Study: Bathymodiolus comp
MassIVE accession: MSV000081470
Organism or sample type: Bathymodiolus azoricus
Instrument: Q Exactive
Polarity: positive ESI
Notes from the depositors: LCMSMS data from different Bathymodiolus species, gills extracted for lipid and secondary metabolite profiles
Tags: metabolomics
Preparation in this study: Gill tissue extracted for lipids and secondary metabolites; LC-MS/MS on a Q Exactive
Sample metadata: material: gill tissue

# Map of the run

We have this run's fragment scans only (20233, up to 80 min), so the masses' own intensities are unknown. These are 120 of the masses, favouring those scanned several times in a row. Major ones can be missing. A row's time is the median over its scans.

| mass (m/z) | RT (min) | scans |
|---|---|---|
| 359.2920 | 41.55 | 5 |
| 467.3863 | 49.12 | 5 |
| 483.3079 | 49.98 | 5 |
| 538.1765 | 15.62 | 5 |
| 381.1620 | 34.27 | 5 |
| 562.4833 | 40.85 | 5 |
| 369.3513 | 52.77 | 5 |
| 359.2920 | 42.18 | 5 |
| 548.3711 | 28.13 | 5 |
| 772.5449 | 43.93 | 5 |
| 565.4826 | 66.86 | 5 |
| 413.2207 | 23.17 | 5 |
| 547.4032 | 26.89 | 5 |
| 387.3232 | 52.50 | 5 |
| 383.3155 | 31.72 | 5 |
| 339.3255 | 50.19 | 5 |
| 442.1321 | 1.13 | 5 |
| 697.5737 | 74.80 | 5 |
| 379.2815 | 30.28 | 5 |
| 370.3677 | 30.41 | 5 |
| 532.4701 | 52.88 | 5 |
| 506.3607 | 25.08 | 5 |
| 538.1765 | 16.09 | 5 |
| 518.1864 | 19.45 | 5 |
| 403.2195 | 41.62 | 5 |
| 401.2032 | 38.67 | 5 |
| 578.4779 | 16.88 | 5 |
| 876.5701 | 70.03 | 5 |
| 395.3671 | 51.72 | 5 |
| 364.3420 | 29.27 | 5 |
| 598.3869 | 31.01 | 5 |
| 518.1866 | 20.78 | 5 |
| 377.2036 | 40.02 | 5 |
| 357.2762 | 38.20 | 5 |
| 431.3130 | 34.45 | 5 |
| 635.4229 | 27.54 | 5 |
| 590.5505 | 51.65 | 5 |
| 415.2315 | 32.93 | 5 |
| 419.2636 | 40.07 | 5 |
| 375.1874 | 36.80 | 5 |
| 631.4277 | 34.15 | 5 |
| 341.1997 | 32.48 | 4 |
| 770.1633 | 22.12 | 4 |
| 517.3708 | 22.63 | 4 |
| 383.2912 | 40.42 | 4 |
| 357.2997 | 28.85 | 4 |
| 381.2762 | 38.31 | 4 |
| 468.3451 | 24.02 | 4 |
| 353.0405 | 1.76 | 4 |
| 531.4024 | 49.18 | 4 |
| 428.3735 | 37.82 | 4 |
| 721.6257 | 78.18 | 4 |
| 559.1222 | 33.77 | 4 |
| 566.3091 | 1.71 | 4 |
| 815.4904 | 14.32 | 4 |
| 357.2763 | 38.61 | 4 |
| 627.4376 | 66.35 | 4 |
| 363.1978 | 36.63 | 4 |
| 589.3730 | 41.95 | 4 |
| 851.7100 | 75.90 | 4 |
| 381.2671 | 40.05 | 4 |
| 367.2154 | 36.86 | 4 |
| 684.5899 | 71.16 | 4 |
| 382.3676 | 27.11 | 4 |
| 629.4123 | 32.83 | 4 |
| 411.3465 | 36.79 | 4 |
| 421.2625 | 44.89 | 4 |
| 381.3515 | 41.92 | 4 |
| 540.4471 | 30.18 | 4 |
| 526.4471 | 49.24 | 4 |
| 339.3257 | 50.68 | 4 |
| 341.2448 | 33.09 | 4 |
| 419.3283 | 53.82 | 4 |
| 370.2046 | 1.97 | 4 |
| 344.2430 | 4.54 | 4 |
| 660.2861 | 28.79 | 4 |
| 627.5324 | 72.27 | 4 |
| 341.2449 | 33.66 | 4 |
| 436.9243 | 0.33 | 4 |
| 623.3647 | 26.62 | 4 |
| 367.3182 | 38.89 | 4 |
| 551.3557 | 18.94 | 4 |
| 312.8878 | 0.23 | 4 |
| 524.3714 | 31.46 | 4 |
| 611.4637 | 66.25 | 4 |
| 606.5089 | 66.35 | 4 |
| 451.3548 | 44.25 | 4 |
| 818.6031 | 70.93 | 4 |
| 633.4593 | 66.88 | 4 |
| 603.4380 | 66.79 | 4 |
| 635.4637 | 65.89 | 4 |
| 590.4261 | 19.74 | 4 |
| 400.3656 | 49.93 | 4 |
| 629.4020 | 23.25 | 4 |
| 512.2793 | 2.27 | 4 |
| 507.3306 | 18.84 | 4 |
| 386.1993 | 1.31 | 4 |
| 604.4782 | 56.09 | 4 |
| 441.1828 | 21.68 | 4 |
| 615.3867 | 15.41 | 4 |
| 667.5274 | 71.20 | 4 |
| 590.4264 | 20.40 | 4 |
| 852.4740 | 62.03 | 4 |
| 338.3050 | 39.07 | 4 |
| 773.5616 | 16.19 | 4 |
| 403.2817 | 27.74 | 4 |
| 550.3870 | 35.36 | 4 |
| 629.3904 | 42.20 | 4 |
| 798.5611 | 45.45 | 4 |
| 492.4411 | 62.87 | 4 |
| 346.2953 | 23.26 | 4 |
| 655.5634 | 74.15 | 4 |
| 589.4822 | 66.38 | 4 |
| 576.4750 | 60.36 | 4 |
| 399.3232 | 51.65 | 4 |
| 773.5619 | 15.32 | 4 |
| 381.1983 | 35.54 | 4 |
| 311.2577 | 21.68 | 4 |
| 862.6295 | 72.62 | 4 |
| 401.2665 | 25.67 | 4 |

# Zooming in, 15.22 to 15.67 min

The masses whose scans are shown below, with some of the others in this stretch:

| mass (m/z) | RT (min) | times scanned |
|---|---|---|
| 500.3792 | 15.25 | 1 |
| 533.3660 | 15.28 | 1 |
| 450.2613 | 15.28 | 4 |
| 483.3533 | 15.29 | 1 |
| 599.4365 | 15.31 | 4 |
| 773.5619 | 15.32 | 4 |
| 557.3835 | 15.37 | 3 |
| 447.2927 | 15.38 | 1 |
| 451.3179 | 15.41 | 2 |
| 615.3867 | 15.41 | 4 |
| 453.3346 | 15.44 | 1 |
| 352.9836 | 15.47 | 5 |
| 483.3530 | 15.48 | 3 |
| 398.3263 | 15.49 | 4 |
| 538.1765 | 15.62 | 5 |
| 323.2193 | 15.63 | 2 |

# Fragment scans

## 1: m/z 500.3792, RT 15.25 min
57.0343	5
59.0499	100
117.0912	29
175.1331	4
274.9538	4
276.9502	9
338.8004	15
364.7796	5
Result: [M+NH4]+ of C24H50O9: PPG (8), CC(O)COC(C)COC(C)COC(C)COC(C)COC(C)COC(C)COC(C)CO, or an isomer much like it. (p = 0.97).
Peak formulas, by exact mass:
- 57.0343: C3H5O+
- 59.0499: C3H7O+
- 117.0912: C6H13O2+
Structure candidates for C24H50O9 [M+NH4]+, most likely first:
- PPG (8), CC(O)COC(C)COC(C)COC(C)COC(C)COC(C)COC(C)COC(C)CO: 40%
- CC(O)COC(C)COC(C)COC(C)COCC(C)OCC(C)OCC(C)OCC(C)O: 10%
- other: 50%

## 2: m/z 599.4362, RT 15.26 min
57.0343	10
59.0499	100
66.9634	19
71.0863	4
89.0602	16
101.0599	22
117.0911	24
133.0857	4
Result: [M+H]+ of C30H62O11; a weak lead is CC(O)COC(C)COC(C)COC(C)COC(C)COCC(C)OCC(C)OCC(C)OCC(C)OCC(C)O or something close to it. (p = 0.52).
Peak formulas, by exact mass:
- 57.0343: C3H5O+
- 59.0499: C3H7O+
- 89.0602: C4H9O2+
- 101.0599: C5H9O2+
- 117.0911: C6H13O2+

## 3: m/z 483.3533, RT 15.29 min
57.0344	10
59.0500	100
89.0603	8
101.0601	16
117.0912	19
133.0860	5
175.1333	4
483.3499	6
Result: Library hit: PPG (8); C24H50O9; [M+H]+; C(C)(COC(C)COC(C)COC(C)COC(C)COC(C)COC(C)CO)OCC(C)O.
Peak formulas, by exact mass:
- 57.0344: C3H5O+
- 59.0500: C3H7O+
- 117.0912: C6H13O2+
- 175.1333: C9H19O3+
- 483.3499: precursor

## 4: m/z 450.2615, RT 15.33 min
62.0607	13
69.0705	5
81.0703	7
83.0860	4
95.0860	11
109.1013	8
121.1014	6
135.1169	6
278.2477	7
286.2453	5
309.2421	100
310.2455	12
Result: Fragments are those of a lysophosphatidylethanolamine. Mass fits LPE 16:2, C21H40NO7P, as [M+H]+. Double-bond position and branching are not determined.
Peak formulas, by exact mass:
- 62.0607: C2H8NO+
- 69.0705: C5H9+
- 81.0703: C6H9+
- 83.0860: C6H11+
- 95.0860: C7H11+
- 109.1013: C8H13+
- 121.1014: C9H13+
- 135.1169: C10H15+
- 278.2477: C18H32NO+

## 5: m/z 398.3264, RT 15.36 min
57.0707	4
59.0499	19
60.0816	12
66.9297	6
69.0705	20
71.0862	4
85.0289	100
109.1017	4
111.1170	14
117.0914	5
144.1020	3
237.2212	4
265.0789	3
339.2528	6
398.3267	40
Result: acylcarnitine; CAR 16:1; C23H43NO4; [M+H]+.
Peak formulas, by exact mass:
- 59.0499: C3H7O+
- 60.0816: C3H10N+
- 69.0705: C5H9+
- 85.0289: C4H5O2+
- 111.1170: C8H15+
- 117.0914: C6H13O2+
- 339.2528: C20H35O4+ (C3H9N lost)
- 398.3267: precursor

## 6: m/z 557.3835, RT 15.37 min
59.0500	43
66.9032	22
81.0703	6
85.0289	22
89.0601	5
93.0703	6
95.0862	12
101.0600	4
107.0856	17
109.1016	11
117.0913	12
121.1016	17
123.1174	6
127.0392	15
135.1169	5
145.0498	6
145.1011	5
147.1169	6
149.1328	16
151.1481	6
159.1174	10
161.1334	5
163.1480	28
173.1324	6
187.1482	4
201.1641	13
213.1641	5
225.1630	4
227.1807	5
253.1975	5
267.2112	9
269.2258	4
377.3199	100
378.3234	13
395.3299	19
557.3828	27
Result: Ion formula C34H53O6+; adduct and structure open. (p = 0.99).
Peak formulas, by exact mass:
- 59.0500: C3H7O+
- 81.0703: C6H9+
- 85.0289: C4H5O2+
- 93.0703: C7H9+
- 95.0862: C7H11+
- 101.0600: C5H9O2+
- 107.0856: C8H11+
- 109.1016: C8H13+
- 117.0913: C6H13O2+
- 121.1016: C9H13+
- 123.1174: C9H15+
- 127.0392: C6H7O3+
- 135.1169: C10H15+
- 145.0498: C6H9O4+
- 145.1011: C11H13+
- 147.1169: C11H15+
- 149.1328: C11H17+
- 151.1481: C11H19+
- 159.1174: C12H15+
- 161.1334: C12H17+
- 163.1480: C12H19+
- 173.1324: C13H17+
- 187.1482: C14H19+
- 201.1641: C15H21+
- 213.1641: C16H21+
- 227.1807: C17H23+
- 267.2112: C20H27+
- 557.3828: precursor

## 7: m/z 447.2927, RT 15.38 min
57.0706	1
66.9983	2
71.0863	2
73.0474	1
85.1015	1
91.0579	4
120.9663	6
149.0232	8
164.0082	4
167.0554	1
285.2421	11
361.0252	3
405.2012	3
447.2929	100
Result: Ion formula C21H44NaO8+; adduct and structure open. This ion alone may not settle the call.

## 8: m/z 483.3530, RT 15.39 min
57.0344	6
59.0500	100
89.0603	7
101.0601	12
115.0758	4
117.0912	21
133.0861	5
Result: C24H50O9, seen as [M+H]+. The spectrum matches PPG (8), CC(O)COC(C)COC(C)COC(C)COC(C)COC(C)COC(C)COC(C)CO (MSI level 2).
Peak formulas, by exact mass:
- 57.0344: C3H5O+
- 59.0500: C3H7O+
- 115.0758: C6H11O2+
- 117.0912: C6H13O2+

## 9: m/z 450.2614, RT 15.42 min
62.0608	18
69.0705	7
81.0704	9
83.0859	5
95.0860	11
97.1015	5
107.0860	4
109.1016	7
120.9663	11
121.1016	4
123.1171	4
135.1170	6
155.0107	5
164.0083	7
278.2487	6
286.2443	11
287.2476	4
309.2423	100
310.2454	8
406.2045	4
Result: [M+H]+ of LPE 16:2, C21H40NO7P (rule-based lipid annotation).
Peak formulas, by exact mass:
- 62.0608: C2H8NO+
- 69.0705: C5H9+
- 81.0704: C6H9+
- 83.0859: C6H11+
- 95.0860: C7H11+
- 97.1015: C7H13+
- 109.1016: C8H13+
- 121.1016: C9H13+
- 135.1170: C10H15+
- 155.0107: C3H8O5P+
- 278.2487: C18H32NO+
- 309.2423: C19H33O3+

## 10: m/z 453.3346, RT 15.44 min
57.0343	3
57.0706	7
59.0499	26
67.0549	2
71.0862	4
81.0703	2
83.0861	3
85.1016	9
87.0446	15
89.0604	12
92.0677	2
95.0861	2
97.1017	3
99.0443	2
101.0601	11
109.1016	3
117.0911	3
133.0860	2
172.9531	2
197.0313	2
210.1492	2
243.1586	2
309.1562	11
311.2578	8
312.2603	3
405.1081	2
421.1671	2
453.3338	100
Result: Fragments with one fitting formula: 133.0860 C6H13O3+, 117.0911 C6H13O2+, 109.1016 C8H13+, 101.0601 C5H9O2+, 99.0443 C5H7O2+, 97.1017 C7H13+, 95.0861 C7H11+, 89.0604 C4H9O2+, 87.0446 C4H7O2+, 85.1016 C6H13+, 83.0861 C6H11+, 81.0703 C6H9+, 71.0862 C5H11+, 67.0549 C5H7+. No formula scored well. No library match.

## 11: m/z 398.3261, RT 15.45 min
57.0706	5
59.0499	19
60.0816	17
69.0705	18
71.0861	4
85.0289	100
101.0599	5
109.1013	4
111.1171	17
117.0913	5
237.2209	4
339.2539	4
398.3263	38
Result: [M+H]+ of CAR 16:1, C23H43NO4 (rule-based lipid annotation).
Peak formulas, by exact mass:
- 57.0706: C4H9+
- 59.0499: C3H7O+
- 60.0816: C3H10N+
- 69.0705: C5H9+
- 71.0861: C5H11+
- 85.0289: C4H5O2+
- 101.0599: C5H9O2+
- 109.1013: C8H13+
- 111.1171: C8H15+
- 117.0913: C6H13O2+
- 398.3263: precursor

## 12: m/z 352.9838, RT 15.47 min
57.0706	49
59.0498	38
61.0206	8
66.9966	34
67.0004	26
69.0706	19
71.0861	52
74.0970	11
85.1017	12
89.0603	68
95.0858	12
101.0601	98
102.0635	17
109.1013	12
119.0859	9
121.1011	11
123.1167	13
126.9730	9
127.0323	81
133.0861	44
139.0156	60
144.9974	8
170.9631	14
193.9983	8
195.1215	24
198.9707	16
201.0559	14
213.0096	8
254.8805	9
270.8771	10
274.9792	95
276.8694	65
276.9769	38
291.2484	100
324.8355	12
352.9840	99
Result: Fragments with one fitting formula: 133.0861 C6H13O3+, 123.1167 C9H15+, 121.1011 C9H13+, 119.0859 C9H11+, 109.1013 C8H13+, 101.0601 C5H9O2+, 95.0858 C7H11+, 89.0603 C4H9O2+, 85.1017 C6H13+, 74.0970 C4H12N+, 71.0861 C5H11+, 69.0706 C5H9+, 59.0498 C3H7O+, 57.0706 C4H9+. No formula scored well. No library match.

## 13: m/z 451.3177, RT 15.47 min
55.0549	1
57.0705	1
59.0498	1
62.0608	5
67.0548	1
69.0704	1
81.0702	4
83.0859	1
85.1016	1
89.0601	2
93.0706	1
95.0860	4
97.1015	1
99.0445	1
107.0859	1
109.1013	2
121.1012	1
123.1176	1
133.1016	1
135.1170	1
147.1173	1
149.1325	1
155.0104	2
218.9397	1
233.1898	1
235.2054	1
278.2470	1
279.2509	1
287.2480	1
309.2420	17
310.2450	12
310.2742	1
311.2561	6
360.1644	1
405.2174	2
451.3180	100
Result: Ion C28H44NaO3+, likely [M+Na]+ of C28H44O3; structure open. This ion alone may not settle the call. (p = 0.71).
Peak formulas, by exact mass:
- 55.0549: C4H7+
- 67.0548: C5H7+
- 69.0704: C5H9+
- 81.0702: C6H9+
- 83.0859: C6H11+
- 85.1016: C6H13+
- 95.0860: C7H11+
- 99.0445: C5H7O2+
- 107.0859: C8H11+
- 109.1013: C8H13+
- 121.1012: C9H13+
- 123.1176: C9H15+
- 135.1170: C10H15+
- 235.2054: C16H27O+
- 309.2420: C17H34NaO3+
- 311.2561: C17H36NaO3+
- 451.3180: precursor

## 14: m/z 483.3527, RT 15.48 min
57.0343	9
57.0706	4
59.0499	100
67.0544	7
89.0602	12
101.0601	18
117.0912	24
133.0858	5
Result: C24H50O9, [M+H]+: PPG (8) or an isomer (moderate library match). CC(O)COC(C)COC(C)COC(C)COC(C)COC(C)COC(C)COC(C)CO.
Peak formulas, by exact mass:
- 57.0343: C3H5O+
- 59.0499: C3H7O+
- 117.0912: C6H13O2+

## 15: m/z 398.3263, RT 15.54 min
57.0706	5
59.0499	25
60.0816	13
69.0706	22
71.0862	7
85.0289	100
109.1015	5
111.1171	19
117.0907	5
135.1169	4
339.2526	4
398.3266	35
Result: Level 3: CAR 16:1 | C23H43NO4 | [M+H]+.
Peak formulas, by exact mass:
- 57.0706: C4H9+
- 59.0499: C3H7O+
- 60.0816: C3H10N+
- 69.0706: C5H9+
- 71.0862: C5H11+
- 85.0289: C4H5O2+
- 109.1015: C8H13+
- 111.1171: C8H15+
- 117.0907: C6H13O2+
- 398.3266: precursor

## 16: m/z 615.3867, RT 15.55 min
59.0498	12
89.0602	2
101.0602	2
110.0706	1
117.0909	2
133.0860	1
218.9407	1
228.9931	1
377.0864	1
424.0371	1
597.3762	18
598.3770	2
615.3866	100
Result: Ion formula probably C34H56NaO8+. (p = 0.66).
Peak formulas, by exact mass:
- 59.0498: C3H7O+
- 101.0602: C5H9O2+
- 117.0909: C6H13O2+
- 597.3762: C34H54NaO7+ (H2O lost)
- 615.3866: precursor

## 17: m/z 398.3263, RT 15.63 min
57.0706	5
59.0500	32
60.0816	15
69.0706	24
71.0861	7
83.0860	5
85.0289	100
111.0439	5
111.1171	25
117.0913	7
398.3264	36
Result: Fragments are those of a acylcarnitine. Mass fits CAR 16:1, C23H43NO4, as [M+H]+.
Peak formulas, by exact mass:
- 57.0706: C4H9+
- 59.0500: C3H7O+
- 60.0816: C3H10N+
- 69.0706: C5H9+
- 71.0861: C5H11+
- 83.0860: C6H11+
- 85.0289: C4H5O2+
- 111.0439: C6H7O2+
- 111.1171: C8H15+
- 117.0913: C6H13O2+
- 398.3264: precursor

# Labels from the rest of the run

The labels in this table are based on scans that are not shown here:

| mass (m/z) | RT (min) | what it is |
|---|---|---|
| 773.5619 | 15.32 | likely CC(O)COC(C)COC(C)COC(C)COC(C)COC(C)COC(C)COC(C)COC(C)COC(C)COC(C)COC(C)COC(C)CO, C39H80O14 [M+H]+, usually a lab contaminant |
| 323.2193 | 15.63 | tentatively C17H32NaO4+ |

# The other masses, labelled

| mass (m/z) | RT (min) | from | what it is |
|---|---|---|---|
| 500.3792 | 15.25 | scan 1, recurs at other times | PPG (8) or an isomer, C24H50O9 [M+NH4]+, usually a lab contaminant (perhaps background, or a peak's tail) |
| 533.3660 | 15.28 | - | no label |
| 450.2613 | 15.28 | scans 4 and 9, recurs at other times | LPE 16:2, C21H40NO7P [M+H]+ (perhaps background, or a peak's tail) |
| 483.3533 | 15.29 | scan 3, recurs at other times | putatively PPG (8), C24H50O9 [M+H]+, usually a lab contaminant (perhaps background, or a peak's tail) |
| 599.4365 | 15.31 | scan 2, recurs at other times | tentatively CC(O)COC(C)COC(C)COC(C)COC(C)COCC(C)OCC(C)OCC(C)OCC(C)OCC(C)O or an isomer, C30H62O11 [M+H]+, usually a lab contaminant (perhaps background, or a peak's tail) |
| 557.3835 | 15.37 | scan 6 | C34H53O6+ |
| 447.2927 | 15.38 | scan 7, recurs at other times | probably C21H44NaO8+ (perhaps background, or a peak's tail) |
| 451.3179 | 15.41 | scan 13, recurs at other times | probably C28H44O3 [M+Na]+ (perhaps background, or a peak's tail) |
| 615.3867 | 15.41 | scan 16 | tentatively C34H56NaO8+ |
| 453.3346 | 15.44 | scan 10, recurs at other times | no label (perhaps background, or a peak's tail) |
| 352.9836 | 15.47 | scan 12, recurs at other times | no label (perhaps background, or a peak's tail) |
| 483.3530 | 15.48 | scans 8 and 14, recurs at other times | putatively PPG (8), C24H50O9 [M+H]+, usually a lab contaminant (perhaps background, or a peak's tail) |
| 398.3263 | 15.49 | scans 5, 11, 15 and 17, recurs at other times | CAR 16:1, C23H43NO4 [M+H]+ (perhaps background, or a peak's tail) |
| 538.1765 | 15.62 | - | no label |